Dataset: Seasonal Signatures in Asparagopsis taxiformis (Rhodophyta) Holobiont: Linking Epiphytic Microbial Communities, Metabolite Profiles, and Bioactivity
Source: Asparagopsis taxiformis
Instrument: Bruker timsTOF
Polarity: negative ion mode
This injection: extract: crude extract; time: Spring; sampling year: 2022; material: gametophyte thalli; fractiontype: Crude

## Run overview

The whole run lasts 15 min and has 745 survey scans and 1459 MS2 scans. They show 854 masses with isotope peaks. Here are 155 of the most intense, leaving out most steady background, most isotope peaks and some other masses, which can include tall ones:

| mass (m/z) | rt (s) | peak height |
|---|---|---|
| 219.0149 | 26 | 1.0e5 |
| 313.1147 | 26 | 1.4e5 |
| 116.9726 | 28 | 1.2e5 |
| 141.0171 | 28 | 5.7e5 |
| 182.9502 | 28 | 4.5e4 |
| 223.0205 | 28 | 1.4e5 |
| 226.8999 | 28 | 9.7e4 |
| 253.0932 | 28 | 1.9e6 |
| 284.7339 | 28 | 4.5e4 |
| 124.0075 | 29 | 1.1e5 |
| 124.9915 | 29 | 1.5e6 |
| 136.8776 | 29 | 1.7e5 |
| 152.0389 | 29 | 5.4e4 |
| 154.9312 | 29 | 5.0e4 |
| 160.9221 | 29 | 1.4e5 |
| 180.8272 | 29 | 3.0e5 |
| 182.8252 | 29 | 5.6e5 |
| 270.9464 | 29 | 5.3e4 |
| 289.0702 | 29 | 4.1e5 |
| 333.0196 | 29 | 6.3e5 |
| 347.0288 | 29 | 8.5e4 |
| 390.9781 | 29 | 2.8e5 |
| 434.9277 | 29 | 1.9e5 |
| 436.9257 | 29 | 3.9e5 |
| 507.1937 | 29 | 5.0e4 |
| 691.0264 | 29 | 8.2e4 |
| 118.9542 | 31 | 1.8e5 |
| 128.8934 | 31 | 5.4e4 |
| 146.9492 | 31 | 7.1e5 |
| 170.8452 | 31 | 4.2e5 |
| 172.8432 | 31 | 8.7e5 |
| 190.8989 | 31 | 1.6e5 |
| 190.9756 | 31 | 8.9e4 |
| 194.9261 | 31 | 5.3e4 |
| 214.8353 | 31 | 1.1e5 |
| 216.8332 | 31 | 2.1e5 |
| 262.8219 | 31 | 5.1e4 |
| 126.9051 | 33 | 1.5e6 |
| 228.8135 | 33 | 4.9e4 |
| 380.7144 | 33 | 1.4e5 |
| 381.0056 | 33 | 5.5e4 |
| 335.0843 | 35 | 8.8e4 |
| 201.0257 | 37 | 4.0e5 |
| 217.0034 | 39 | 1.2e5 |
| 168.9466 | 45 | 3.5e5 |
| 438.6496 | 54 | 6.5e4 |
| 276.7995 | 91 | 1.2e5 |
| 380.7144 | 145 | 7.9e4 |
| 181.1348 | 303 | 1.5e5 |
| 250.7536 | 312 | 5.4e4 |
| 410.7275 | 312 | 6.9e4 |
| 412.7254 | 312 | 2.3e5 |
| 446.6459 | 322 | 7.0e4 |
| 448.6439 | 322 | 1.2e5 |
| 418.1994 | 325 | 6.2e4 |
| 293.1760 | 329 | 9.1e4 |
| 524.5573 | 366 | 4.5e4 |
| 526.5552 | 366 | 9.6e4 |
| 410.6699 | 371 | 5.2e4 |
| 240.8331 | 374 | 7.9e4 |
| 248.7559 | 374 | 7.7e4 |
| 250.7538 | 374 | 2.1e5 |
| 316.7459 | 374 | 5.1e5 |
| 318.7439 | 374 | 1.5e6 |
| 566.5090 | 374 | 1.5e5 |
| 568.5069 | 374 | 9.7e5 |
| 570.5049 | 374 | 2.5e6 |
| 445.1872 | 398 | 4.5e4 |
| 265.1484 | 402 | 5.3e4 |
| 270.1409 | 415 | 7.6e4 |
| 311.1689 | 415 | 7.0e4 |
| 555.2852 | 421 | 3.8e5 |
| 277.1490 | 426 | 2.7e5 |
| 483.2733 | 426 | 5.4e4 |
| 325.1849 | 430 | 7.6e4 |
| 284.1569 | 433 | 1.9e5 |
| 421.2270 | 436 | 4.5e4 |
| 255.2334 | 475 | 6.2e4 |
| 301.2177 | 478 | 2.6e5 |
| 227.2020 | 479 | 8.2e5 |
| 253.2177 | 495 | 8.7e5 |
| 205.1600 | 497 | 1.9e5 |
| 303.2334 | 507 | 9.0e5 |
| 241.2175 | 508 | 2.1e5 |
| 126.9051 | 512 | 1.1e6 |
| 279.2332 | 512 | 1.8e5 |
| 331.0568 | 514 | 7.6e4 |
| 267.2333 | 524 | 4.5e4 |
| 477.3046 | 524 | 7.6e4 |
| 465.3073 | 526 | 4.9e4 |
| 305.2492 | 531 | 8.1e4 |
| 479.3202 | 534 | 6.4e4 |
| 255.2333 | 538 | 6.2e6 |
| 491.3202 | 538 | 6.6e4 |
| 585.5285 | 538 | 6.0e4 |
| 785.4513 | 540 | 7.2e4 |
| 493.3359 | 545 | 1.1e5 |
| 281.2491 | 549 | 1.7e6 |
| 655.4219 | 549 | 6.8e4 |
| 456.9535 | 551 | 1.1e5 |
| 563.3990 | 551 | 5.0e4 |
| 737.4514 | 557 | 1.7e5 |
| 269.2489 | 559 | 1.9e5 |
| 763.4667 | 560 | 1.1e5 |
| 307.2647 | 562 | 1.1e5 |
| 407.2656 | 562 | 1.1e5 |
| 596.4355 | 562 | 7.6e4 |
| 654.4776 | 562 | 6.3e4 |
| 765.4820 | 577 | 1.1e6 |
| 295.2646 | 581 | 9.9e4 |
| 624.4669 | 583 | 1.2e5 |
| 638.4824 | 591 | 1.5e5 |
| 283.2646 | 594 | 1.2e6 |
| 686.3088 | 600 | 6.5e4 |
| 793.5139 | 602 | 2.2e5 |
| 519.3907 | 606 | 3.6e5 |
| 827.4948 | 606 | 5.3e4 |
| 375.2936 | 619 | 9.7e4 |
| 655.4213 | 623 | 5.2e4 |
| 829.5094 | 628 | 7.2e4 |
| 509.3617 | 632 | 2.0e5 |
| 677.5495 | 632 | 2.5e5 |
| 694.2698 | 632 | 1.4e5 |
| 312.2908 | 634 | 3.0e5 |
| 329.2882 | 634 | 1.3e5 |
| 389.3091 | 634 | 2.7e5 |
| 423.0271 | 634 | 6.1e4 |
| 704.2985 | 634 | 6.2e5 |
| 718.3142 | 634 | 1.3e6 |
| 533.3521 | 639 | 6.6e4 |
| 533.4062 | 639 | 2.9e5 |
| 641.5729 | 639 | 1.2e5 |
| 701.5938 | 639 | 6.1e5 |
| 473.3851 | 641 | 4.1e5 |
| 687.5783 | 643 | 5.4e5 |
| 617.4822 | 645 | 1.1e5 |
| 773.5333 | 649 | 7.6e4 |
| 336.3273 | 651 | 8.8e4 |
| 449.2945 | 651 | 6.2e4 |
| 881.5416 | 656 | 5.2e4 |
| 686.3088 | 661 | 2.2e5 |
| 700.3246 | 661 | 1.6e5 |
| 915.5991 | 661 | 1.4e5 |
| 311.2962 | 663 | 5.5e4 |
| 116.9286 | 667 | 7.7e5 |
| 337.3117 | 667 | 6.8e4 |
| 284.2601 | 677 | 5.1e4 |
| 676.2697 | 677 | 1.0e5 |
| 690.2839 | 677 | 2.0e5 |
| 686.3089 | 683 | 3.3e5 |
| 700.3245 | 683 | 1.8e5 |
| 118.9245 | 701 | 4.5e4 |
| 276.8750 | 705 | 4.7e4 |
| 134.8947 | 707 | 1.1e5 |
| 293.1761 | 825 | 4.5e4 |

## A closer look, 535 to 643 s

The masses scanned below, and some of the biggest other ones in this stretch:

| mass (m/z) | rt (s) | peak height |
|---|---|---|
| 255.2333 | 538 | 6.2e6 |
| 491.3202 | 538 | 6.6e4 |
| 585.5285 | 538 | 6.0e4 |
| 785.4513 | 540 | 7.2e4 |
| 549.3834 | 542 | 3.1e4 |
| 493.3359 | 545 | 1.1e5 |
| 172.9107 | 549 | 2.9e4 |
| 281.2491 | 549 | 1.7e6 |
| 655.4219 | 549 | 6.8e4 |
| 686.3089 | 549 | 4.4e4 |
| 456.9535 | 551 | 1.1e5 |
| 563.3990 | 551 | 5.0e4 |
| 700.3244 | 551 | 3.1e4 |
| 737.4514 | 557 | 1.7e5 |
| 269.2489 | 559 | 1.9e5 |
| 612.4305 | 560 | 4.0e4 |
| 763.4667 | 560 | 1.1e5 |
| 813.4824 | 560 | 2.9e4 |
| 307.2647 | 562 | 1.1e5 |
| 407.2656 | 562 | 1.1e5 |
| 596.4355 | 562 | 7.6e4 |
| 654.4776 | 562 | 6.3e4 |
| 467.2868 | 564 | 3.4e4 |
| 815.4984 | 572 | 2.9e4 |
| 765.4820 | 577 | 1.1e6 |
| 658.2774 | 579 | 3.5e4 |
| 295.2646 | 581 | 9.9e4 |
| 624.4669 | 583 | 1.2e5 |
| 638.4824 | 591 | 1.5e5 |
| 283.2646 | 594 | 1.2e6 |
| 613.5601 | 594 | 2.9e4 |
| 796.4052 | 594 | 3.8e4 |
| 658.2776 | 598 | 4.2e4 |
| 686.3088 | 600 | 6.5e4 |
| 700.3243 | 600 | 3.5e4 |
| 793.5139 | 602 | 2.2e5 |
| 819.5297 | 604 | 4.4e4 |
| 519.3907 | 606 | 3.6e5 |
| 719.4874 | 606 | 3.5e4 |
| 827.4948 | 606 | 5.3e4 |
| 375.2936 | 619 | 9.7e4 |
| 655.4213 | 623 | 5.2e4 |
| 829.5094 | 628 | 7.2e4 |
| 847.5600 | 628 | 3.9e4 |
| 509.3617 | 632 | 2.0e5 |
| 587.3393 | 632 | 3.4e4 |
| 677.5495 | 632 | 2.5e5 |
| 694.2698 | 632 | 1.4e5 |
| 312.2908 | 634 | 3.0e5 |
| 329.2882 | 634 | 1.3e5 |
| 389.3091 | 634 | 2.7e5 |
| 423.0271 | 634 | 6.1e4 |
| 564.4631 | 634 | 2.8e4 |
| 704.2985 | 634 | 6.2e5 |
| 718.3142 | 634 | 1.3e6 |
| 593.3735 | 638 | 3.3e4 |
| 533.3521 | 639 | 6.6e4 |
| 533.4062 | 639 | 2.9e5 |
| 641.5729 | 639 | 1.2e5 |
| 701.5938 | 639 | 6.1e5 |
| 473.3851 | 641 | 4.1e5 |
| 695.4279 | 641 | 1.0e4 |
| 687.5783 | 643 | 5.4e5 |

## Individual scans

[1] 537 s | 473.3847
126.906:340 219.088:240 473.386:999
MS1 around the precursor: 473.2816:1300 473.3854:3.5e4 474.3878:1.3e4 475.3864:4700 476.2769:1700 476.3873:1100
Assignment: Best ion formula, uncertain: C27H53O6-. Another ion of the same compound would help confirm this.

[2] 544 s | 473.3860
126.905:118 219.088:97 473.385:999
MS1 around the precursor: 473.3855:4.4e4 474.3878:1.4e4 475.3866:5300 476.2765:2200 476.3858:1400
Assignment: Best ion formula, uncertain: C27H53O6-. Another ion of the same compound would help confirm this.

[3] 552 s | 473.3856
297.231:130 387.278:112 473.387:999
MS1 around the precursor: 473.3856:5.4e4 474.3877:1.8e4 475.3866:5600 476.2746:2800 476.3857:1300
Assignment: Best ion formula, uncertain: C27H53O6-. Another ion of the same compound would help confirm this.

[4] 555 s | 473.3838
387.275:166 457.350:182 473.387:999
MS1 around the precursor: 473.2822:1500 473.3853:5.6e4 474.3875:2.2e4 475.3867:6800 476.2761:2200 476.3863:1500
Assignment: Best ion formula, uncertain: C27H53O6-. Another ion of the same compound would help confirm this.

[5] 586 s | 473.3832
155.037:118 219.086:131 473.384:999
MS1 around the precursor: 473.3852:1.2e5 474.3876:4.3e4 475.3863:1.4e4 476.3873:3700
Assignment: Best ion formula, uncertain: C27H53O6-. Another ion of the same compound would help confirm this.

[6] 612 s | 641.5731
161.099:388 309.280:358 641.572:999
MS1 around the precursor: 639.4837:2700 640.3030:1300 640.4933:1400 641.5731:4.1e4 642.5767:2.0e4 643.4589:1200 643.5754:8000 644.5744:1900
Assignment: Best ion formula, uncertain: C39H77O6-. A better scan would help confirm this.

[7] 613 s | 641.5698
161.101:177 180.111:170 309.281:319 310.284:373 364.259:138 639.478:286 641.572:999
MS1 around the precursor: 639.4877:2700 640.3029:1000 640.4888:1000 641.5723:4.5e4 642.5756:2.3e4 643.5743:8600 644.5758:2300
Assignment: Best ion formula, uncertain: C39H77O6-. A better scan would help confirm this.

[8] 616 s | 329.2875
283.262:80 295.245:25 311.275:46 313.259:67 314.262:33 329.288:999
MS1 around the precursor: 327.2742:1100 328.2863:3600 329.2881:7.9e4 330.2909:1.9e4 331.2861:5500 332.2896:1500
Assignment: Best ion formula, uncertain: C20H41OS-. A better scan would help confirm this.

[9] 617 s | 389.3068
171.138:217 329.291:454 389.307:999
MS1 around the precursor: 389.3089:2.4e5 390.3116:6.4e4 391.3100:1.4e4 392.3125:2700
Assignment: The ion is C25H41O3-. A better scan would help confirm this.

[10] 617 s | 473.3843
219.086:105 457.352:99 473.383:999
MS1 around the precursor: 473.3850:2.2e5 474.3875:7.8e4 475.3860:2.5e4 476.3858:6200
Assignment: Best ion formula, uncertain: C27H53O6-. A better scan would help confirm this.

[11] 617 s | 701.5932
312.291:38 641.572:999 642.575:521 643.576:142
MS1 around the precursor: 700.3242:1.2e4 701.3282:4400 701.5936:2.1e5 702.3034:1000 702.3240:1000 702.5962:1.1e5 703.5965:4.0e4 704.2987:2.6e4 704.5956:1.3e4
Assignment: Best ion formula, uncertain: C41H81O8-. Another ion of the same compound would help confirm this. Estimated probability 0.50.
Assigned peaks: 641.572: C39H77O6-

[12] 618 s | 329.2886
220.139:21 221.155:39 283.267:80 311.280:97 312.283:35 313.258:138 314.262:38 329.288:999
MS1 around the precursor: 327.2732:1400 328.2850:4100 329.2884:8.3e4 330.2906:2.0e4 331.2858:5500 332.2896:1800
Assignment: Best ion formula, uncertain: C20H41OS-. A better scan would help confirm this.

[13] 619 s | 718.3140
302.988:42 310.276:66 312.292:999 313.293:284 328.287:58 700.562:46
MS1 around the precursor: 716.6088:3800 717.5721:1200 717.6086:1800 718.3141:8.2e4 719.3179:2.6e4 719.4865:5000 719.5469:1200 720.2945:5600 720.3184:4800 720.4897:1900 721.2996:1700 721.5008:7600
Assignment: Not annotated.

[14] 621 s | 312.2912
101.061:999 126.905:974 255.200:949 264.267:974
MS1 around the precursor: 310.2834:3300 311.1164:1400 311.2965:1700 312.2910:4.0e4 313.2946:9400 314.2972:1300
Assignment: The ion is C19H38NO2-. A better scan would help confirm this.

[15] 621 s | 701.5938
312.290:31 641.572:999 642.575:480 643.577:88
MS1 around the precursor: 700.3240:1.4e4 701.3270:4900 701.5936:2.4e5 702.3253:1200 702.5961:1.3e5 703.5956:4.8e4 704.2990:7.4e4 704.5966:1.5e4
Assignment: Best ion formula, uncertain: C41H81O8-. Another ion of the same compound would help confirm this. Estimated probability 0.61.
Assigned peaks: 641.572: C39H77O6-

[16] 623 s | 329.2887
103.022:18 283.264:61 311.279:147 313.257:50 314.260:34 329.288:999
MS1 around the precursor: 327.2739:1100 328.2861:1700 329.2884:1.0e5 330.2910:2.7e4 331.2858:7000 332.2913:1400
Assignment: Best ion formula, uncertain: C20H41OS-. A better scan would help confirm this. Estimated probability 0.70.
Assigned peaks: 103.022: C4H7OS- | 311.279: C20H39S- | 313.257: C19H37OS- | 329.288: C20H41OS- precursor

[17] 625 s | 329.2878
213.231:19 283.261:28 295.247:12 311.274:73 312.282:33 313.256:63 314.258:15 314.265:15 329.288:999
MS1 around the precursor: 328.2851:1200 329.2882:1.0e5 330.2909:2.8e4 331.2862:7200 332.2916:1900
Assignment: Best ion formula, uncertain: C20H41OS-. A better scan would help confirm this.

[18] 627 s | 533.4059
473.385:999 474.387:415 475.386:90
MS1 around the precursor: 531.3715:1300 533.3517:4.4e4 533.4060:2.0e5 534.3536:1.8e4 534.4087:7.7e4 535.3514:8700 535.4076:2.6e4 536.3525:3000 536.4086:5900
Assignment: Best ion formula, uncertain: C29H57O8-. Another ion of the same compound would help confirm this. Estimated probability 0.72.
Assigned peaks: 473.385: C27H53O6-

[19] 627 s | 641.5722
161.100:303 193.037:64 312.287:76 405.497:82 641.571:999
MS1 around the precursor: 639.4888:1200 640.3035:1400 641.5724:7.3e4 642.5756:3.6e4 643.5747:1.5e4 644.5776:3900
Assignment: Elutes with scan 11, and together they fit one molecule, C39H78O6, as [M+CH3COO]- there and [M-H]- here. The ion is then C39H77O6-.

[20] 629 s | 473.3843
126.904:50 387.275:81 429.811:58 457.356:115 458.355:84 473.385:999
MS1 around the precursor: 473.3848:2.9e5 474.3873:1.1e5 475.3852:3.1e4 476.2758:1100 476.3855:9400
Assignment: Appears at about the same time as scan 18, which has this ion among its fragments, so it may be a piece formed before the scan. From this scan alone: Best ion formula, uncertain: C27H53O6-. A better scan would help confirm this.

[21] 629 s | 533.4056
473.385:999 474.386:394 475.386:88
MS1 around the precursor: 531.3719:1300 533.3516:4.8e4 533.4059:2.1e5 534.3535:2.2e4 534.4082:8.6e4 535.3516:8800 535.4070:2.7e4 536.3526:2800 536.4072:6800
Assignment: Best ion formula, uncertain: C29H57O8-. Another ion of the same compound would help confirm this. Estimated probability 0.68.
Assigned peaks: 473.385: C27H53O6-

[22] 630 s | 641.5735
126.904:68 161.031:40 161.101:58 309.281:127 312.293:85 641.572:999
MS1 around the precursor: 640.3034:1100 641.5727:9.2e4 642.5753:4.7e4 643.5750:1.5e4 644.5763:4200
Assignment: This mass peaks at the same time as that of scan 11, and the two masses fit one molecule, C39H78O6, as [M+CH3COO]- there and [M-H]- here. The ion is then C39H77O6-.

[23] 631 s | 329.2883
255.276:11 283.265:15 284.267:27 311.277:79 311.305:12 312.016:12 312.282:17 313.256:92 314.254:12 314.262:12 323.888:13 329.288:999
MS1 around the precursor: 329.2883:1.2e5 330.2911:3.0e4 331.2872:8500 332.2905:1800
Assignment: Best ion formula, uncertain: C20H41OS-. A better scan would help confirm this.

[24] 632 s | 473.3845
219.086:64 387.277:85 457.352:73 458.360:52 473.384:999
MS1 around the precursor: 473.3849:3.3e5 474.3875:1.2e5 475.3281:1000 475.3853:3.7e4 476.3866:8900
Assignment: Appears at about the same time as scan 18, whose fragments include this mass, so it may be a piece formed before the scan. Without that clue: Best ion formula, uncertain: C27H53O6-. A better scan would help confirm this. Estimated probability 0.82.
Assigned peaks: 387.277: C21H39O6- | 457.352: C26H49O6- | 473.384: C27H53O6- precursor

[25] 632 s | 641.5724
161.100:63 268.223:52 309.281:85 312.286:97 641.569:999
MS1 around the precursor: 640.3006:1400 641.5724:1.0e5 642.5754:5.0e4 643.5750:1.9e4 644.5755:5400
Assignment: This mass peaks at the same time as that of scan 11, and together they fit one molecule, C39H78O6, as [M+CH3COO]- there and [M-H]- here. So this ion is probably C39H77O6-.

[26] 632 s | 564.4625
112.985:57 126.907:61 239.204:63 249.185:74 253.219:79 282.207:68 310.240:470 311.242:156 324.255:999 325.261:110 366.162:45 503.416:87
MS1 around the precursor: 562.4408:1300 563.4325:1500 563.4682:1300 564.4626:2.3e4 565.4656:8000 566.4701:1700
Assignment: C34H62NO5-; most likely C34H63NO5 as [M-H]-. No structure assigned. Estimated probability 0.84. Likely class: Carboxylic acids and derivatives.
Assigned peaks: 249.185: C16H25O2- | 282.207: C16H28NO3- | 310.240: C18H32NO3- | 324.255: C19H34NO3-
Candidates for C34H63NO5 [M-H]-, with the chance of each: 0.30 CC(C)CCCCCCCC=CCCC(=O)OC(CCCCCCCCCCCC(C)C)CC(=O)NCC(=O)O | 0.27 CCCCCC=CCCCCCCCC(=O)OC(CCCCCCCC)CCCCCCCC(=O)NCC(=O)O | 0.43 other

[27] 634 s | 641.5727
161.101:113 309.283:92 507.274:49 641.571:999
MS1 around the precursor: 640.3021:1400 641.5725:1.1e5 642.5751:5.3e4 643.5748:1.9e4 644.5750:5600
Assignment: This mass peaks at the same time as that of scan 11, and the two masses fit one molecule, C39H78O6, as [M+CH3COO]- there and [M-H]- here. So this ion is probably C39H77O6-.

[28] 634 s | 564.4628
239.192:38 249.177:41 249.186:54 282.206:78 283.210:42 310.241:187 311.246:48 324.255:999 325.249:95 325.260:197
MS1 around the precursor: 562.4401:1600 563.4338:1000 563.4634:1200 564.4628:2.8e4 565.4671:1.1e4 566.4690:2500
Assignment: C34H62NO5-; most likely C34H63NO5 as [M-H]-. No structure assigned. A better scan would help confirm this. Estimated probability 0.77.
Assigned peaks: 249.186: C16H25O2- | 324.255: C19H34NO3-
Candidates for C34H63NO5 [M-H]-, with the chance of each: 0.34 CC(C)CCCCCCCC=CCCC(=O)OC(CCCCCCCCCCCC(C)C)CC(=O)NCC(=O)O | 0.11 CCCCCC=CCCCCCCCC(=O)OC(CCCCCCCC)CCCCCCCC(=O)NCC(=O)O | 0.55 other

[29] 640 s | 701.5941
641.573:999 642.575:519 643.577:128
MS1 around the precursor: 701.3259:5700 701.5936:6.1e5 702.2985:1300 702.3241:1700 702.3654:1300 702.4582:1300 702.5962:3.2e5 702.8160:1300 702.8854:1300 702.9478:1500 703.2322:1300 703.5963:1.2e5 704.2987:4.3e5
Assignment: Best ion formula, uncertain: C41H81O8-. Another ion of the same compound would help confirm this. Estimated probability 0.64.
Assigned peaks: 641.573: C39H77O6-

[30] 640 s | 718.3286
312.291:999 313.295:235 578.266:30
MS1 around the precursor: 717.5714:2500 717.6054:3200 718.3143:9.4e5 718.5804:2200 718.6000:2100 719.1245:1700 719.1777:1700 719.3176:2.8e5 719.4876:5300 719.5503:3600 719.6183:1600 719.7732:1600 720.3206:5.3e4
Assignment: C36H42F2N9O5- fits the precursor's mass; [M-H]- of C36H43F2N9O5. Structure not assigned.

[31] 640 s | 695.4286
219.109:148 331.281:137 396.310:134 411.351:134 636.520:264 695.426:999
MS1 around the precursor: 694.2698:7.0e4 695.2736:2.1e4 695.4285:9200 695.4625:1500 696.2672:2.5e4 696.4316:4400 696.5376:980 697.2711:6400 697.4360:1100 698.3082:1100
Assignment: Best ion formula, uncertain: C40H59N2O8-. A better scan would help confirm this. The spectrum may be mixed.

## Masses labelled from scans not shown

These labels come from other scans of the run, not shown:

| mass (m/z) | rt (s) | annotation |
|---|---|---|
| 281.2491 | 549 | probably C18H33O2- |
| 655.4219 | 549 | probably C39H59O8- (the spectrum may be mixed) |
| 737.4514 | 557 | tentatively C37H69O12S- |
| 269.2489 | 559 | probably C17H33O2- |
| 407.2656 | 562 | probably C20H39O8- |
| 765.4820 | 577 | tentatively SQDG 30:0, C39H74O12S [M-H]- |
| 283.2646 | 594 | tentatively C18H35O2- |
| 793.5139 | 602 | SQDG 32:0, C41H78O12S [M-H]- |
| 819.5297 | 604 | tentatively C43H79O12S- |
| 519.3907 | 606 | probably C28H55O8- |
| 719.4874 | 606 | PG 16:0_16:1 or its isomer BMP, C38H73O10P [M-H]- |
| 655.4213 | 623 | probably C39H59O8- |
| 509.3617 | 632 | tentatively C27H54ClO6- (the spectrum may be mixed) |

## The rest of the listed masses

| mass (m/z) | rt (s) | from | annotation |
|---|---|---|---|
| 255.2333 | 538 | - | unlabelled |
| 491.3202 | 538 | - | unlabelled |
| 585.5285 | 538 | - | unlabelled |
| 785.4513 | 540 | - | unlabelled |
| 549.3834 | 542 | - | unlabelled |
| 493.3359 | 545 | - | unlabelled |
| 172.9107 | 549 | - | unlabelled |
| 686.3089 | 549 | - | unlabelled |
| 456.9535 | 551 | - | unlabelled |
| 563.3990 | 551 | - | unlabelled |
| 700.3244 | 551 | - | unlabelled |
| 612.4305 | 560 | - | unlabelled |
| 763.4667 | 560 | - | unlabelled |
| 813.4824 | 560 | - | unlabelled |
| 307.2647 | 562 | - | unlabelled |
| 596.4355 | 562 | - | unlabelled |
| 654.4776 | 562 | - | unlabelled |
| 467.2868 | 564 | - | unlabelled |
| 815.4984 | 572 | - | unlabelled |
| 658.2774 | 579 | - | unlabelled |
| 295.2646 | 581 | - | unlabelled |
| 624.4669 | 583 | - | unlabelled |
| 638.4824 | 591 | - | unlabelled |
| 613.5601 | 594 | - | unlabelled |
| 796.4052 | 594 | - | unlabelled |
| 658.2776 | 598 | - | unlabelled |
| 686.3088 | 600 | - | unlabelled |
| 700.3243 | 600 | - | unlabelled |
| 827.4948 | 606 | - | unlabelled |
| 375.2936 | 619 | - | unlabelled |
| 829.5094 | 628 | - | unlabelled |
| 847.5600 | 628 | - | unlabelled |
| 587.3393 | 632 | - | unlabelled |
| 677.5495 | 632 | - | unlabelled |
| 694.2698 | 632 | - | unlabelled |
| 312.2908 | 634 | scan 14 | probably C19H38NO2- |
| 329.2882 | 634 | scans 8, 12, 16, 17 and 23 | tentatively C20H41OS- |
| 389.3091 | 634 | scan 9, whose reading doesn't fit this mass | unlabelled |
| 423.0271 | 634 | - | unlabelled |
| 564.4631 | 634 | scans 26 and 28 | probably C34H63NO5 [M-H]- |
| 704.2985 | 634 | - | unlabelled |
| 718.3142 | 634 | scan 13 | unlabelled |
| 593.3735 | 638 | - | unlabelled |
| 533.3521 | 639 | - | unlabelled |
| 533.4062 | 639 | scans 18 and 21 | tentatively C29H57O8- |
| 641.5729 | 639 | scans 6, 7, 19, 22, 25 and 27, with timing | probably [M-H]- of the molecule that gives 701.5938 (tentatively C39H78O6) |
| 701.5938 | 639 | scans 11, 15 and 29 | tentatively C41H81O8-, which with 641.5729 and 687.5783 fits [M+CH3COO]- of C39H78O6 |
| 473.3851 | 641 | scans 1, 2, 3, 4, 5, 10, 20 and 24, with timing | C27H53O6-, probably an in-source fragment of the molecule that gives 533.4062 (tentatively C29H57O8-) |
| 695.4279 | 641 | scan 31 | tentatively C40H59N2O8- (the spectrum may be mixed) |
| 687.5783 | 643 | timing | probably [M+HCOO]- of the molecule that gives 701.5938 (tentatively C39H78O6) |

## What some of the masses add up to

- At 639 s, 3 masses probably come from one molecule, C39H78O6: 701.5938 [M+CH3COO]-, 641.5729 [M-H]- and 687.5783 [M+HCOO]-.